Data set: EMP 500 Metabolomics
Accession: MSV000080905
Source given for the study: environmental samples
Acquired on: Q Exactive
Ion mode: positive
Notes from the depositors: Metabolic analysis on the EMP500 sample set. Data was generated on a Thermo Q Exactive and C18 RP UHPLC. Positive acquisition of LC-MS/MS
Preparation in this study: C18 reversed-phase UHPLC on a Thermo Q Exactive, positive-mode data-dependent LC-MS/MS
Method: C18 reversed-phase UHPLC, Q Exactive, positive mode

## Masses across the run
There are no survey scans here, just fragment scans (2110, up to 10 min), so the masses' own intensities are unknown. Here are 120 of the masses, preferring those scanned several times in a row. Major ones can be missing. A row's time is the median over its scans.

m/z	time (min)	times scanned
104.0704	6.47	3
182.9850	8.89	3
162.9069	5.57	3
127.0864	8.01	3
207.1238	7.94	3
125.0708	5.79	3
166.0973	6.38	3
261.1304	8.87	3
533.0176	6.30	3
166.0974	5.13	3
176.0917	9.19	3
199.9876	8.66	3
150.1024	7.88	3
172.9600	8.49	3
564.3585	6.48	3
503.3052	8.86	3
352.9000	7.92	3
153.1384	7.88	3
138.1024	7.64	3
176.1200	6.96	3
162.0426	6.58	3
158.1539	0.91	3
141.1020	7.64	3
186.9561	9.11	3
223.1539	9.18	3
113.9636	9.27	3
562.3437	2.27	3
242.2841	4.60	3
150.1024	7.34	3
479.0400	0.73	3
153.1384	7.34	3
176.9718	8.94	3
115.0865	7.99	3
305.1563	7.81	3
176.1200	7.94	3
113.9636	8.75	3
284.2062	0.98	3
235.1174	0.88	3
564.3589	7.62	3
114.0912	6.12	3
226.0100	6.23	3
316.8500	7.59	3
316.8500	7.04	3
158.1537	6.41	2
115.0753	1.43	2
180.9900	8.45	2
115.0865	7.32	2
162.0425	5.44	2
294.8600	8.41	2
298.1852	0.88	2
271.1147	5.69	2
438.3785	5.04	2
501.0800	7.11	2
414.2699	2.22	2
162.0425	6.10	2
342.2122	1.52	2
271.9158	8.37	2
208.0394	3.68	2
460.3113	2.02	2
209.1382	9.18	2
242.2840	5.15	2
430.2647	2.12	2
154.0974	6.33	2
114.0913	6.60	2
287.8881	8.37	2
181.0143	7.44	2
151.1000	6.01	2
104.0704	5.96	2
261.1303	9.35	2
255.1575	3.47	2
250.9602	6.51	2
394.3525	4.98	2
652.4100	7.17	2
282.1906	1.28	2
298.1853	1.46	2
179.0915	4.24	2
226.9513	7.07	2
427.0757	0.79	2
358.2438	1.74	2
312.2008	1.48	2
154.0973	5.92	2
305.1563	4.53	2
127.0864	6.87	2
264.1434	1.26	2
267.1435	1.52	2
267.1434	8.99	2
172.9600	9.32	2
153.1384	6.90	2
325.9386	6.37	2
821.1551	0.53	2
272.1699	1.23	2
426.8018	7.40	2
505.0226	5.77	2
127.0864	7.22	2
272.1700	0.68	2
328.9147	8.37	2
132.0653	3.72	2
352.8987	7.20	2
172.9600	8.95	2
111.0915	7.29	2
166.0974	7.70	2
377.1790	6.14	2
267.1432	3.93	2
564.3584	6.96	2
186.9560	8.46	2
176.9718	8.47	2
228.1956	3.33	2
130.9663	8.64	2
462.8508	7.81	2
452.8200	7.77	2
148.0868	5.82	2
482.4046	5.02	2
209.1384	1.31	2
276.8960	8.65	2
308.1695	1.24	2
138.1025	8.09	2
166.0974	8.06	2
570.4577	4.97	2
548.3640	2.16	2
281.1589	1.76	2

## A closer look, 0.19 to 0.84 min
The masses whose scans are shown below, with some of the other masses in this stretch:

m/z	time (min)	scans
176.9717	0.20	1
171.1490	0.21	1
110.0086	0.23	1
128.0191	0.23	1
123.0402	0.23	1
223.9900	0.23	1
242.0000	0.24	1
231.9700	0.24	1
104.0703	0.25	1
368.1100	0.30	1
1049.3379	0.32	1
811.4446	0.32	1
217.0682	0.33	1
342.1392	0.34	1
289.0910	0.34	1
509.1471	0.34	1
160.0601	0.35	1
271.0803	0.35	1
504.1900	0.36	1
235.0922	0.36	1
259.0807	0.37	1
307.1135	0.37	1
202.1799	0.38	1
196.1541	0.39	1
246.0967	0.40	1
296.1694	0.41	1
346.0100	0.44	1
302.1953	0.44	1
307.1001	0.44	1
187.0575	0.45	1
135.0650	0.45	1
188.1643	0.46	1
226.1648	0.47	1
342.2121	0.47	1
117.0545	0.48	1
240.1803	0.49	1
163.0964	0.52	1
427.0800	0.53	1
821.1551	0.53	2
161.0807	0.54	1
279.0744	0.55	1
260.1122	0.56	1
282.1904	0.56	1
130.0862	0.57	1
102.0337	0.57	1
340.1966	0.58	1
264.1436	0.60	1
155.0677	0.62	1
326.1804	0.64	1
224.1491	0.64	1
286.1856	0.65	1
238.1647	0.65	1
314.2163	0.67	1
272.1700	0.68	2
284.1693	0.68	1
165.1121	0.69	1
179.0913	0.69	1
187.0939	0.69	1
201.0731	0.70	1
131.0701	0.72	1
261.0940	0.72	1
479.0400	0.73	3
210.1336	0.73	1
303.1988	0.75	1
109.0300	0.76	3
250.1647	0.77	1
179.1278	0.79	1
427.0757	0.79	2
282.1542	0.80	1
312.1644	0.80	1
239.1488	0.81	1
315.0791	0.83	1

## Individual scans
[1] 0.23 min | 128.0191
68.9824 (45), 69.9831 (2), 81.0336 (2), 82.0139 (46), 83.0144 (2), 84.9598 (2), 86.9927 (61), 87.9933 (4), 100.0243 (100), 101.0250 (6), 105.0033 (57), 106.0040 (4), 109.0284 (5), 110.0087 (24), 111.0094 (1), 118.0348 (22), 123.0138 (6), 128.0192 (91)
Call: Probably not a sample metabolite as such: magnesium adduct ion, MgC3H6NO3+. Confidence 0.73.

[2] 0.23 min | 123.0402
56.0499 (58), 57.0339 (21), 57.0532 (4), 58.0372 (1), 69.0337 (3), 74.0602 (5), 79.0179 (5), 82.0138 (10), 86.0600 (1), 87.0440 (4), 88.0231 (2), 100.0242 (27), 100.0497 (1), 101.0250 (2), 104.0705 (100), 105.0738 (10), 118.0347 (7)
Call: Probably not a sample metabolite as such: magnesium adduct ion, MgC4H7N2O+. A better scan would help confirm this. Confidence 0.85.

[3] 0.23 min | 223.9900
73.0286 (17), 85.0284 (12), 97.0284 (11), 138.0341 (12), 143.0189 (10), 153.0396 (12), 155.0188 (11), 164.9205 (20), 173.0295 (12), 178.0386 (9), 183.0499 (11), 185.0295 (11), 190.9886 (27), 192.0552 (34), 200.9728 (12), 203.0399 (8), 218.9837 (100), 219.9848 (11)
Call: Likely inorganic or metal-containing ion. A better scan would help confirm this. Confidence 0.78.

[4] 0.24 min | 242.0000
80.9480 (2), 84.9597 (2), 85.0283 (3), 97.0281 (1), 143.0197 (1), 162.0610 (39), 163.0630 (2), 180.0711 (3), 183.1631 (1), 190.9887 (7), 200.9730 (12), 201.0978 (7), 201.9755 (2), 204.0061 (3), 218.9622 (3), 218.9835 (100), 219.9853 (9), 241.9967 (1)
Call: Likely inorganic or metal-containing ion. Confidence 0.80.

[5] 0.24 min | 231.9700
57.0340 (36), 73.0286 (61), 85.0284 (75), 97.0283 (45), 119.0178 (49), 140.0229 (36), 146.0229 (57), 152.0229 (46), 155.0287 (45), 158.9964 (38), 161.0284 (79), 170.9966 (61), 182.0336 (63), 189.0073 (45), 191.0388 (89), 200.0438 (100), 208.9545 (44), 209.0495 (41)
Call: Likely inorganic or metal-containing ion. A better scan would help confirm this. Confidence 0.78.

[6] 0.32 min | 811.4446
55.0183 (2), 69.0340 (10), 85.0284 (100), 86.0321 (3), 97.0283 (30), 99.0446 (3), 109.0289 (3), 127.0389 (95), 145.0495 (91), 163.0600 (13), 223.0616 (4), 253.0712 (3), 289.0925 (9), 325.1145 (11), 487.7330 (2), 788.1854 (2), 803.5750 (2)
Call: Ion formula probably C42H67O15+. Confidence 0.78.
Peak formulas, by exact mass:
- 69.0340: C4H5O+
- 85.0284: C4H5O2+
- 97.0283: C5H5O2+
- 127.0389: C6H7O3+
- 145.0495: C6H9O4+
- 163.0600: C6H11O5+
- 289.0925: C12H17O8+

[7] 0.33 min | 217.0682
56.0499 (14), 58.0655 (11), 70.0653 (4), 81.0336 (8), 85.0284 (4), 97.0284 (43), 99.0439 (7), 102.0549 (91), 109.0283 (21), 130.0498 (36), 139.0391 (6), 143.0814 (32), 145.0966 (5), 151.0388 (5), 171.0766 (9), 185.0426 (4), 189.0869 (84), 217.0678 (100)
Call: Composition C7H14NaO6+; not identified further. A better scan would help confirm this. Some main peaks are unassigned, so the spectrum may be mixed.

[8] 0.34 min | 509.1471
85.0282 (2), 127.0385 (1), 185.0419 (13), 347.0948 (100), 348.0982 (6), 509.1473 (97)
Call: C18H30NaO15+; most likely C18H30O15 as [M+Na]+. No structure assigned. Confidence 0.85.
Peak formulas, by exact mass:
- 185.0419: C6H10NaO5+
- 347.0948: C12H20NaO10+ (loss of C6H10O5)
- 509.1473: C18H30NaO15+ precursor

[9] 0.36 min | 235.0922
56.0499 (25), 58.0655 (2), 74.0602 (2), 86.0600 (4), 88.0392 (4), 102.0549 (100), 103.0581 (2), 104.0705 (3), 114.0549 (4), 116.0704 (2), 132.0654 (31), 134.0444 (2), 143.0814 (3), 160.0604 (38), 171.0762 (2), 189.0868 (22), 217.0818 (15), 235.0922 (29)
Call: Likely Ethylenediaminetriacetic acid, O=C(O)CNCCN(CC(=O)O)CC(=O)O (C8H14N2O6, [M+H]+). Confidence 0.71.
Peak formulas, by exact mass:
- 56.0499: C3H6N+ (loss of C5H9NO6)
- 86.0600: C4H8NO+ (loss of C4H7NO5)
- 102.0549: C4H8NO2+ (*CCNCC(=O)O)
- 132.0654: C5H10NO3+ (loss of C3H5NO3)
- 160.0604: C6H10NO4+ (*CCN(CC(=O)O)CC(=O)O)
- 189.0868: C7H13N2O4+ (loss of CH2O2)
- 217.0818: C8H13N2O5+ (loss of H2O)
- 235.0922: C8H15N2O6+ precursor
Structure candidates for C8H14N2O6 [M+H]+, most likely first:
- Ethylenediaminetriacetic acid, O=C(O)CNCCN(CC(=O)O)CC(=O)O 0.71
- none of these 0.29

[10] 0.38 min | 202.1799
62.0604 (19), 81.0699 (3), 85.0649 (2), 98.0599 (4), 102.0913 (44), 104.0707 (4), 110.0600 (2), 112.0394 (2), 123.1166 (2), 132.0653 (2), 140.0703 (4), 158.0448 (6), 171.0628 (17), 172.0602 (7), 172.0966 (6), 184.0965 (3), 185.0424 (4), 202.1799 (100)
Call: C11H24NO2+; most likely C11H23NO2 as [M+H]+. No structure assigned. Confidence 0.83.
Peak formulas, by exact mass:
- 62.0604: C2H8NO+ (loss of C9H16O)
- 81.0699: C6H9+
- 85.0649: C5H9O+ (loss of C6H15NO)
- 98.0599: C5H8NO+
- 102.0913: C5H12NO+ (loss of C6H12O)
- 104.0707: C4H10NO2+ (loss of C7H14)
- 123.1166: C9H15+
- 202.1799: C11H24NO2+ precursor
Structure candidates for C11H23NO2 [M+H]+, most likely first:
- 4-Hydroxy-1-(2-hydroxyethyl)-2,2,6,6-tetramethylpiperidine, CC1(C)CC(O)CC(C)(C)N1CCO 0.20
- none of these 0.80

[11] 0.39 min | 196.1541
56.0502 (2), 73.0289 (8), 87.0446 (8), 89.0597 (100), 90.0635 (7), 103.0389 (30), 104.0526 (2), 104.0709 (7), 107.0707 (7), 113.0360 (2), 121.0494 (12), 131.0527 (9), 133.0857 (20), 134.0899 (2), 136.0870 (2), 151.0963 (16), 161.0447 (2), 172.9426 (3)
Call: [M+NH4]+ of C8H18O4; a weak lead is 2-[2-(2-Ethoxyethoxy)ethoxy]ethanol, CCOCCOCCOCCO or something close to it. Confidence 0.65.
Peak formulas, by exact mass:
- 73.0289: C3H5O2+
- 87.0446: C4H7O2+
- 89.0597: C4H9O2+
- 103.0389: C4H7O3+
- 107.0707: C4H11O3+ (loss of C4H11NO)
- 151.0963: C6H15O4+ (loss of C2H7N)
Structure candidates for C8H18O4 [M+NH4]+, most likely first:
- 2-[2-(2-Ethoxyethoxy)ethoxy]ethanol, CCOCCOCCOCCO 0.44
- none of these 0.56

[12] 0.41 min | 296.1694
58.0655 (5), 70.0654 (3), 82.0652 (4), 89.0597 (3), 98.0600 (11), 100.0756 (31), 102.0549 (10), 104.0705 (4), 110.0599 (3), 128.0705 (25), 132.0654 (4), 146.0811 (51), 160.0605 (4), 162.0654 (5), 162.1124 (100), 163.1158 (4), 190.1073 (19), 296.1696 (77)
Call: C11H23N5NaO3+; most likely C11H23N5O3 as [M+Na]+. No structure assigned. Another ion of the same compound would help confirm this. Confidence 0.76.
Peak formulas, by exact mass:
- 58.0655: C3H8N+
- 98.0600: C5H8NO+ (loss of C6H15N4NaO2)
- 100.0756: C5H10NO+ (loss of C6H13N4NaO2)
- 102.0549: C4H8NO2+ (loss of C7H15N4NaO)
- 104.0705: C4H10NO2+ (loss of C7H13N4NaO)
- 128.0705: C6H10NO2+ (loss of C5H13N4NaO)
- 146.0811: C6H12NO3+ (loss of C5H11N4Na)
- 162.0654: C8H8N3O+
- 162.1124: C7H16NO3+ (loss of C4H7N4Na)
- 296.1696: C11H23N5NaO3+ precursor

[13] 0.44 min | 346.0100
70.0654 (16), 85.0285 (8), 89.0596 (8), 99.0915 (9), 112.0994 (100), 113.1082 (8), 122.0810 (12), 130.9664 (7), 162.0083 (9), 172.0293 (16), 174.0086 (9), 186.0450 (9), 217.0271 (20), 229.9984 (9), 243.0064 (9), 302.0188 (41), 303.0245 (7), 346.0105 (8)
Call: Fragments with one fitting formula: 122.0810 C4H12NO3+, 99.0915 C5H11N2+, 89.0596 C4H9O2+, 85.0285 C4H5O2+, 70.0654 C4H8N+.

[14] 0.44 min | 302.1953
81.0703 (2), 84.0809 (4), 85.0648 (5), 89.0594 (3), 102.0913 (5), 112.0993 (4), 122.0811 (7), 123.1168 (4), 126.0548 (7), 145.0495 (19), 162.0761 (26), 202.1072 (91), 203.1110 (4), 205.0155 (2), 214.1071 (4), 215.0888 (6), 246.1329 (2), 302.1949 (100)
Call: Likely CC1(C)CC(O)CC(C)(C)N1CCOC(=O)CCC(=O)O (C15H27NO5, [M+H]+). Confidence 0.72.
Peak formulas, by exact mass:
- 85.0648: C5H9O+
- 102.0913: C5H12NO+
- 122.0811: C4H12NO3+ (loss of C11H16O2)
- 123.1168: C9H15+ (loss of C6H13NO5)
- 126.0548: C6H8NO2+ (loss of C9H20O3)
- 145.0495: C6H9O4+ (*CCOC(=O)CCC(=O)O)
- 162.0761: C6H12NO4+ (loss of C9H16O)
- 202.1072: C9H16NO4+ (loss of C6H12O)
- 214.1071: C10H16NO4+ (loss of C5H12O)
- 302.1949: C15H28NO5+ precursor
Structure candidates for C15H27NO5 [M+H]+, most likely first:
- CC1(C)CC(O)CC(C)(C)N1CCOC(=O)CCC(=O)O 0.72
- none of these 0.28

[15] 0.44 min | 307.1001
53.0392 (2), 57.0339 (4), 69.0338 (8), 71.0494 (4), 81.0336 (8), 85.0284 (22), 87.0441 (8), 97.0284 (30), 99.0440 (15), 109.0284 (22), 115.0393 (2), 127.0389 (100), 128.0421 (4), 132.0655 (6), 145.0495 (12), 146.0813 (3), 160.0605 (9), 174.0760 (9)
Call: Fragments with one fitting formula: 160.0605 C6H10NO4+, 145.0495 C6H9O4+, 132.0655 C5H10NO3+, 127.0389 C6H7O3+, 109.0284 C6H5O2+, 99.0440 C5H7O2+, 97.0284 C5H5O2+, 87.0441 C4H7O2+, 85.0284 C4H5O2+, 81.0336 C5H5O+, 69.0338 C4H5O+. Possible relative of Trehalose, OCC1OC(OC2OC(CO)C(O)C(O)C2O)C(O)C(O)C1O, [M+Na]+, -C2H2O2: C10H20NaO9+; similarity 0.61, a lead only.

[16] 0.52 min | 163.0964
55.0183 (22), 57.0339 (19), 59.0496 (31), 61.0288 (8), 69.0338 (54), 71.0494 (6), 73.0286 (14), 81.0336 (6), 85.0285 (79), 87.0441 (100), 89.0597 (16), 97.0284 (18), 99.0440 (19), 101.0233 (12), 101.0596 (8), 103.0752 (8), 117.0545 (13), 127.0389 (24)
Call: Composition C7H15O4+; not identified further. Confidence 1.00.
Peak formulas, by exact mass:
- 55.0183: C3H3O+
- 57.0339: C3H5O+ (loss of C4H10O3)
- 59.0496: C3H7O+ (loss of C4H8O3)
- 61.0288: C2H5O2+ (loss of C5H10O2)
- 69.0338: C4H5O+
- 71.0494: C4H7O+ (loss of C3H8O3)
- 73.0286: C3H5O2+ (loss of C4H10O2)
- 81.0336: C5H5O+
- 85.0285: C4H5O2+
- 87.0441: C4H7O2+ (loss of C3H8O2)
- 89.0597: C4H9O2+ (loss of C3H6O2)
- 97.0284: C5H5O2+
- 99.0440: C5H7O2+
- 101.0233: C4H5O3+
- 101.0596: C5H9O2+ (loss of C2H6O2)
- 103.0752: C5H11O2+ (loss of C2H4O2)
- 117.0545: C5H9O3+ (loss of C2H6O)

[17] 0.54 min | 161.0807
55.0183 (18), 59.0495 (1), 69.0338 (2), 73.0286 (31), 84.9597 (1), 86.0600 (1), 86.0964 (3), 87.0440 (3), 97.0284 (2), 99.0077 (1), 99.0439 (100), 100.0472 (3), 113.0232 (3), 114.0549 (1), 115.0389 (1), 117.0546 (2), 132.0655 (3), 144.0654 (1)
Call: C7H13O4+; most likely C7H12O4 as [M+H]+. No structure assigned. Confidence 0.84.
Peak formulas, by exact mass:
- 55.0183: C3H3O+ (loss of C4H10O3)
- 73.0286: C3H5O2+ (loss of C4H8O2)
- 99.0439: C5H7O2+ (loss of C2H6O2)

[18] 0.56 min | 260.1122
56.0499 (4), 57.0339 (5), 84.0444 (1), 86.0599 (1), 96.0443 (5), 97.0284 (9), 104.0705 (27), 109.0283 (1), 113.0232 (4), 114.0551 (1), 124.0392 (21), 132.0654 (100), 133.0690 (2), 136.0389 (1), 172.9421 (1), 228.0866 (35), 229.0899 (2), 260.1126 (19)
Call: Ion formula probably C11H18NO6+. Confidence 0.69.
Peak formulas, by exact mass:
- 57.0339: C3H5O+
- 96.0443: C5H6NO+ (loss of C6H12O5)
- 97.0284: C5H5O2+ (loss of C6H13NO4)
- 104.0705: C4H10NO2+ (loss of C7H8O4)
- 113.0232: C5H5O3+ (loss of C6H13NO3)
- 124.0392: C6H6NO2+ (loss of C5H12O4)
- 132.0654: C5H10NO3+ (loss of C6H8O3)
- 228.0866: C10H14NO5+ (loss of CH4O)
- 260.1126: C11H18NO6+ precursor

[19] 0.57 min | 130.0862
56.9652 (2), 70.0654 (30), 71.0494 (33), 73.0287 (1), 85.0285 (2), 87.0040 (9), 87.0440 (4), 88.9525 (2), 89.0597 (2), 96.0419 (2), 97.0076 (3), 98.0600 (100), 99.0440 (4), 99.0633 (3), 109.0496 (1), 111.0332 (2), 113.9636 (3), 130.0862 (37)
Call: C6H12NO2+; most likely C6H11NO2 as [M+H]+. No structure assigned. Confidence 0.75.
Peak formulas, by exact mass:
- 70.0654: C4H8N+ (loss of C2H4O2)
- 71.0494: C4H7O+ (loss of C2H5NO)
- 87.0440: C4H7O2+ (loss of C2H5N)
- 98.0600: C5H8NO+ (loss of CH4O)
- 130.0862: C6H12NO2+ precursor

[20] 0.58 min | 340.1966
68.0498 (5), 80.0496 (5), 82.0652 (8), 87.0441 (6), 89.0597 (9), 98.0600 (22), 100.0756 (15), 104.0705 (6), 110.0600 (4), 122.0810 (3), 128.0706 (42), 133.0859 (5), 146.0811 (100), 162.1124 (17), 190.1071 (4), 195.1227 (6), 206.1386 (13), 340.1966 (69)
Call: Composition C14H30NO8+; not identified further. Confidence 0.97.
Peak formulas, by exact mass:
- 68.0498: C4H6N+
- 80.0496: C5H6N+
- 82.0652: C5H8N+
- 87.0441: C4H7O2+
- 89.0597: C4H9O2+
- 98.0600: C5H8NO+
- 100.0756: C5H10NO+
- 104.0705: C4H10NO2+
- 110.0600: C6H8NO+
- 128.0706: C6H10NO2+
- 146.0811: C6H12NO3+ (loss of C8H18O5)
- 162.1124: C7H16NO3+ (loss of C7H14O5)
- 190.1071: C8H16NO4+ (loss of C6H14O4)
- 195.1227: C8H19O5+ (loss of C6H11NO3)
- 206.1386: C9H20NO4+ (loss of C5H10O4)
- 340.1966: C14H30NO8+ precursor

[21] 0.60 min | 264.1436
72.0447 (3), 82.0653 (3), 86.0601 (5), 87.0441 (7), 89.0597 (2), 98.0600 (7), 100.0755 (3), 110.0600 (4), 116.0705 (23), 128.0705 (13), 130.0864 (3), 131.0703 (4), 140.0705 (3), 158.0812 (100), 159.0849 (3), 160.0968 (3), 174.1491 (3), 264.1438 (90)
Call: Composition C11H22NO6+; not identified further. Confidence 0.99.
Peak formulas, by exact mass:
- 86.0601: C4H8NO+ (loss of C7H14O5)
- 87.0441: C4H7O2+ (loss of C7H15NO4)
- 98.0600: C5H8NO+ (loss of C6H14O5)
- 110.0600: C6H8NO+
- 116.0705: C5H10NO2+ (loss of C6H12O4)
- 128.0705: C6H10NO2+ (loss of C5H12O4)
- 131.0703: C6H11O3+ (loss of C5H11NO3)
- 158.0812: C7H12NO3+ (loss of C4H10O3)
- 264.1438: C11H22NO6+ precursor

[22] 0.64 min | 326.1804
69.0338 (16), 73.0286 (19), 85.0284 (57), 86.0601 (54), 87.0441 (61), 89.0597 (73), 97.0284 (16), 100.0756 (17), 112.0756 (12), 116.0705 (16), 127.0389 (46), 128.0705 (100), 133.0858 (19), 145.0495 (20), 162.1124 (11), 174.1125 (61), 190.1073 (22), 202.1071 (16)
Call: Ion formula probably C13H28NO8+. Confidence 0.79.
Peak formulas, by exact mass:
- 69.0338: C4H5O+
- 73.0286: C3H5O2+
- 85.0284: C4H5O2+
- 86.0601: C4H8NO+
- 87.0441: C4H7O2+
- 89.0597: C4H9O2+
- 97.0284: C5H5O2+
- 100.0756: C5H10NO+
- 112.0756: C6H10NO+
- 116.0705: C5H10NO2+
- 127.0389: C6H7O3+
- 128.0705: C6H10NO2+
- 145.0495: C6H9O4+
- 162.1124: C7H16NO3+ (loss of C6H12O5)
- 174.1125: C8H16NO3+ (loss of C5H12O5)
- 190.1073: C8H16NO4+ (loss of C5H12O4)

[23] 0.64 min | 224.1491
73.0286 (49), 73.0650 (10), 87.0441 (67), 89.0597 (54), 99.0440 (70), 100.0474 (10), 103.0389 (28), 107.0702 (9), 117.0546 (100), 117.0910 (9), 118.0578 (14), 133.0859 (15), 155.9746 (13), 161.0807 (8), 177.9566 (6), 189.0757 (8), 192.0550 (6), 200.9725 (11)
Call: C9H22NO5+; most likely C9H18O5 as [M+NH4]+. No structure assigned. Confidence 0.99.
Peak formulas, by exact mass:
- 73.0286: C3H5O2+
- 73.0650: C4H9O+ (loss of C5H13NO4)
- 87.0441: C4H7O2+
- 89.0597: C4H9O2+ (loss of C5H13NO3)
- 99.0440: C5H7O2+
- 103.0389: C4H7O3+
- 107.0702: C4H11O3+ (loss of C5H11NO2)
- 117.0546: C5H9O3+
- 117.0910: C6H13O2+ (loss of C3H9NO3)
- 161.0807: C7H13O4+

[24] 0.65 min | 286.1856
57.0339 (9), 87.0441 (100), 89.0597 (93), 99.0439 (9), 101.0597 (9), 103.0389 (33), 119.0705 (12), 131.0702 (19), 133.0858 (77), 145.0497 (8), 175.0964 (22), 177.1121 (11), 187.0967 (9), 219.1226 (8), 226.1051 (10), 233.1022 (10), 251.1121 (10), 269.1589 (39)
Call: C11H28NO7+; most likely C11H24O7 as [M+NH4]+. No structure assigned. Confidence 0.99.
Peak formulas, by exact mass:
- 57.0339: C3H5O+
- 87.0441: C4H7O2+
- 89.0597: C4H9O2+
- 99.0439: C5H7O2+
- 101.0597: C5H9O2+
- 103.0389: C4H7O3+
- 119.0705: C5H11O3+
- 131.0702: C6H11O3+
- 145.0497: C6H9O4+
- 175.0964: C8H15O4+
- 177.1121: C8H17O4+
- 187.0967: C9H15O4+
- 219.1226: C10H19O5+
- 269.1589: C11H25O7+ (loss of NH3)

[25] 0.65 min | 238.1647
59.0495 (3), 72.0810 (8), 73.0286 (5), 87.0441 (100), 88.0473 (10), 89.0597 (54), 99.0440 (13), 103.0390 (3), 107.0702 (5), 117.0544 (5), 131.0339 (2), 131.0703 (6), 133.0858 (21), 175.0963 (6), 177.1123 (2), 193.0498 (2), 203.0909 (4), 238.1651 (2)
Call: Composition C10H24NO5+; not identified further. Confidence 0.99.
Peak formulas, by exact mass:
- 73.0286: C3H5O2+
- 87.0441: C4H7O2+
- 89.0597: C4H9O2+ (loss of C6H15NO3)
- 99.0440: C5H7O2+
- 107.0702: C4H11O3+ (loss of C6H13NO2)
- 117.0544: C5H9O3+
- 175.0963: C8H15O4+
- 238.1651: C10H24NO5+ precursor
Structure candidates, most likely first:
- 15-Crown-5, C1COCCOCCOCCOCCO1 as [M+NH4]+ 0.18
- 2-[2-[2-(2-ethenoxyethoxy)ethoxy]ethoxy]ethanol, C=COCCOCCOCCOCCO as [M+NH4]+ 0.17
- 2-[2-[2-[2-(2-aminoethoxy)ethoxy]ethoxy]ethoxy]ethanol, NCCOCCOCCOCCOCCO as [M+H]+ 0.10
- none of these 0.55

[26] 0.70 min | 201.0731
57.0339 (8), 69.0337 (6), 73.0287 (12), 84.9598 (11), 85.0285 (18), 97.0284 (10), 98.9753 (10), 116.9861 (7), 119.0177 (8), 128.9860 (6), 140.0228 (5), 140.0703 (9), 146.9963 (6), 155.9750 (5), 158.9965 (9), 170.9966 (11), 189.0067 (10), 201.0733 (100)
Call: Ion formula probably C7H14NaO5+. Another ion of the same compound would help confirm this.

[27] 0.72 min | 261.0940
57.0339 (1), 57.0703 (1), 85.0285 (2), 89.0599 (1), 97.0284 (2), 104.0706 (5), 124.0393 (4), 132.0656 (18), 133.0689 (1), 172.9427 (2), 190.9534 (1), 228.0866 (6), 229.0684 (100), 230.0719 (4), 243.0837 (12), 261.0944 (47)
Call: C9H18NaO7+; most likely C9H18O7 as [M+Na]+. No structure assigned. Confidence 0.98.
Peak formulas, by exact mass:
- 229.0684: C8H14NaO6+ (loss of CH4O)
- 243.0837: C9H16NaO6+ (loss of H2O)
- 261.0944: C9H18NaO7+ precursor

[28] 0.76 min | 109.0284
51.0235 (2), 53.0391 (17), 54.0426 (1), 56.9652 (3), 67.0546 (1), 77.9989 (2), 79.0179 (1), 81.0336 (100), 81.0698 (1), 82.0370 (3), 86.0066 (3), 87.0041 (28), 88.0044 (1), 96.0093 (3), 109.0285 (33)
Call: Composition C6H5O2+; not identified further. Possibly formed in the source. Confidence 1.00.
Peak formulas, by exact mass:
- 53.0391: C4H5+ (loss of C2O2)
- 81.0336: C5H5O+ (loss of CO)
- 109.0285: C6H5O2+ precursor

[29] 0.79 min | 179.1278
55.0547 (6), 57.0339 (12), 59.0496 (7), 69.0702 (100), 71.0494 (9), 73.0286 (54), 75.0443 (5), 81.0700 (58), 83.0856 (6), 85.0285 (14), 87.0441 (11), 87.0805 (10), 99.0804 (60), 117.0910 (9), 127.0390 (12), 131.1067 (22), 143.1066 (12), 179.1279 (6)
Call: C8H19O4+; most likely C8H18O4 as [M+H]+. No structure assigned. Confidence 0.99.
Peak formulas, by exact mass:
- 55.0547: C4H7+
- 57.0339: C3H5O+
- 59.0496: C3H7O+ (loss of C5H12O3)
- 69.0702: C5H9+
- 71.0494: C4H7O+
- 73.0286: C3H5O2+
- 75.0443: C3H7O2+ (loss of C5H12O2)
- 81.0700: C6H9+
- 83.0856: C6H11+
- 85.0285: C4H5O2+
- 87.0441: C4H7O2+
- 87.0805: C5H11O+ (loss of C3H8O3)
- 99.0804: C6H11O+
- 117.0910: C6H13O2+ (loss of C2H6O2)
- 131.1067: C7H15O2+ (loss of CH4O2)
- 143.1066: C8H15O2+ (loss of 2 H2O)
- 179.1279: C8H19O4+ precursor
Structure candidates for C8H18O4 [M+H]+, most likely first:
- 2-ethyl-2-(2-hydroxyethoxymethyl)propane-1,3-diol, CCC(CO)(CO)COCCO 0.12
- none of these 0.88

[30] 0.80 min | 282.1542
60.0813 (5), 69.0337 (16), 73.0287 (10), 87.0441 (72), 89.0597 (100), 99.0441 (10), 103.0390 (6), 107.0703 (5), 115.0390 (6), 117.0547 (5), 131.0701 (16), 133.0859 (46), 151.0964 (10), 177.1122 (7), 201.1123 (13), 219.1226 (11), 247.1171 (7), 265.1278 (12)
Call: C11H24NO7+; most likely C11H20O7 as [M+NH4]+. No structure assigned. Confidence 0.89.
Peak formulas, by exact mass:
- 69.0337: C4H5O+
- 73.0287: C3H5O2+
- 87.0441: C4H7O2+ (loss of C7H17NO5)
- 89.0597: C4H9O2+ (loss of C7H15NO5)
- 99.0441: C5H7O2+
- 103.0390: C4H7O3+ (loss of C7H17NO4)
- 107.0703: C4H11O3+ (loss of C7H13NO4)
- 115.0390: C5H7O3+
- 117.0547: C5H9O3+ (loss of C6H15NO4)
- 131.0701: C6H11O3+ (loss of C5H13NO4)
- 151.0964: C6H15O4+ (loss of C5H9NO3)
- 177.1122: C8H17O4+ (loss of C3H7NO3)
- 201.1123: C10H17O4+
- 219.1226: C10H19O5+ (loss of CH5NO2)
- 247.1171: C11H19O6+ (loss of H2O + NH3)
- 265.1278: C11H21O7+ (loss of NH3)
Structure candidates for C11H20O7 [M+NH4]+, most likely first:
- C=C(OCCOCCOCCOCCO)C(=O)O 0.16
- OCCOCCOCCOCCOC1OC2OC12 0.03
- CC(=O)C(=O)OCCOCCOCCOCCO (in silico) 0.03
- none of these 0.78

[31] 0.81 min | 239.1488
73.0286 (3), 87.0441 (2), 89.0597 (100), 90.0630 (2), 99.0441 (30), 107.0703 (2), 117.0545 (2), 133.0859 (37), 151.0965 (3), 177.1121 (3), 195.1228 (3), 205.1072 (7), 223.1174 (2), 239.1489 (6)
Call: Composition C10H23O6+; not identified further. Confidence 1.00. Class: Organooxygen compounds. Possibly formed in the source.
Peak formulas, by exact mass:
- 89.0597: C4H9O2+ (loss of C6H14O4)
- 99.0441: C5H7O2+
- 205.1072: C9H17O5+
- 239.1489: C10H23O6+ precursor

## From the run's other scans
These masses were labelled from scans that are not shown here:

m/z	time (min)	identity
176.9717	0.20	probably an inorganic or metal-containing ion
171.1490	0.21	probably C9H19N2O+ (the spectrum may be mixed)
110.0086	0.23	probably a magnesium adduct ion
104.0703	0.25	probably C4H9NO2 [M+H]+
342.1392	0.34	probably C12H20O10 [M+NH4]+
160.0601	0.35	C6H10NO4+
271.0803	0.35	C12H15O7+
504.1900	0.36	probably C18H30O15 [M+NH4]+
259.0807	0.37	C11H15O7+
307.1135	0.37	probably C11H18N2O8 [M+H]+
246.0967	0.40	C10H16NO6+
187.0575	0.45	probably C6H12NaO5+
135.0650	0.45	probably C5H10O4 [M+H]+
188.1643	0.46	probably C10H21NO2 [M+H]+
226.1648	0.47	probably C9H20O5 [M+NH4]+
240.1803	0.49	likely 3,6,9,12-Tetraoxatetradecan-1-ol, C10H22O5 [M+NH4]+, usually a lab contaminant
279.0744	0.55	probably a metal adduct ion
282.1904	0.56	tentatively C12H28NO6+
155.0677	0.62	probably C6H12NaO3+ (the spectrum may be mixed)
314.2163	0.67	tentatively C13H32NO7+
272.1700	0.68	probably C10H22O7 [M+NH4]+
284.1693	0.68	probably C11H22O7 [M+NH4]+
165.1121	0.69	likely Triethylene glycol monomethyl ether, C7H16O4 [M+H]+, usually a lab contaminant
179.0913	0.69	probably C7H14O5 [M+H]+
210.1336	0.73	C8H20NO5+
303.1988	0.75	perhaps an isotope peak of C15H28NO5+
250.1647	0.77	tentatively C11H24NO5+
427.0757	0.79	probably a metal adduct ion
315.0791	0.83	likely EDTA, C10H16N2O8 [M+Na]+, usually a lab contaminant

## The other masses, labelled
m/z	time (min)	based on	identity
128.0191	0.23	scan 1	probably a magnesium adduct ion
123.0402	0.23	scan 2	probably a magnesium adduct ion
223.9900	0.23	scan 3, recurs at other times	probably an inorganic or metal-containing ion (perhaps background, or a peak's tail)
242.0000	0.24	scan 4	probably an inorganic or metal-containing ion
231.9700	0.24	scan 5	probably an inorganic or metal-containing ion
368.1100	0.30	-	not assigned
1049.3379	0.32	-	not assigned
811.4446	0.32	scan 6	tentatively C42H67O15+
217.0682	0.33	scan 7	probably C7H14NaO6+ (the spectrum may be mixed)
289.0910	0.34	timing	probably [M+H-2H2O]+ of the molecule that gives 342.1392 (C12H20O10)
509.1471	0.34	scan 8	probably C18H30O15 [M+Na]+
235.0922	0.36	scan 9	likely Ethylenediaminetriacetic acid, C8H14N2O6 [M+H]+
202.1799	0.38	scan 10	probably C11H23NO2 [M+H]+
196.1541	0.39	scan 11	tentatively 2-[2-(2-Ethoxyethoxy)ethoxy]ethanol or an isomer, C8H18O4 [M+NH4]+, usually a lab contaminant
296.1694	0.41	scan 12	probably C11H23N5O3 [M+Na]+
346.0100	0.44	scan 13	not assigned
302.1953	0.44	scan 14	likely CC1(C)CC(O)CC(C)(C)N1CCOC(=O)CCC(=O)O, C15H27NO5 [M+H]+, usually a lab contaminant
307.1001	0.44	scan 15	not assigned
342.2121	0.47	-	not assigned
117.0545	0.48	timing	probably [M+H-H2O]+ of the molecule that gives 135.0650 (C5H10O4)
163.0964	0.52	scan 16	C7H15O4+
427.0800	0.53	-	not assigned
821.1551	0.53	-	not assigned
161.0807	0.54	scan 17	probably C7H12O4 [M+H]+
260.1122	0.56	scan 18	tentatively C11H18NO6+
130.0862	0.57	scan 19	probably C6H11NO2 [M+H]+
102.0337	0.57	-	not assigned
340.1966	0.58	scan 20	C14H30NO8+
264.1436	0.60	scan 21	C11H22NO6+
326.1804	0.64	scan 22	tentatively C13H28NO8+
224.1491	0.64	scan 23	probably C9H18O5 [M+NH4]+
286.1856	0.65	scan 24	probably C11H24O7 [M+NH4]+
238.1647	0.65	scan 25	C10H24NO5+
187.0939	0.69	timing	probably [M+Na]+ of the molecule that gives 165.1121 (likely Triethylene glycol monomethyl ether), usually a lab contaminant
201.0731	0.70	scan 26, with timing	probably [M+Na]+ of the molecule that gives 179.0913 (C7H14O5)
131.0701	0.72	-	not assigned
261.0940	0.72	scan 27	probably C9H18O7 [M+Na]+
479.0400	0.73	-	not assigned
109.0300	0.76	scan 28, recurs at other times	C6H5O2+ (perhaps background, or a peak's tail)
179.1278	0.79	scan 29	probably C8H18O4 [M+H]+
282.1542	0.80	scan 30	probably C11H20O7 [M+NH4]+
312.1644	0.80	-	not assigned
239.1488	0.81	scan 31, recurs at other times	C10H23O6+ (perhaps background, or a peak's tail)

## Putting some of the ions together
- At 0.34 min, 2 masses probably come from one molecule, C12H20O10: 342.1392 [M+NH4]+ and 289.0910 [M+H-2H2O]+.
- At 0.45 min, 2 masses probably come from one molecule, C5H10O4: 135.0650 [M+H]+ and 117.0545 [M+H-H2O]+.
- At 0.69 min, 2 masses probably come from one molecule, likely Triethylene glycol monomethyl ether (C7H16O4), usually a lab contaminant: 165.1121 [M+H]+ and 187.0939 [M+Na]+.
- At 0.69 min, 2 masses probably come from one molecule, C7H14O5: 179.0913 [M+H]+ and 201.0731 [M+Na]+.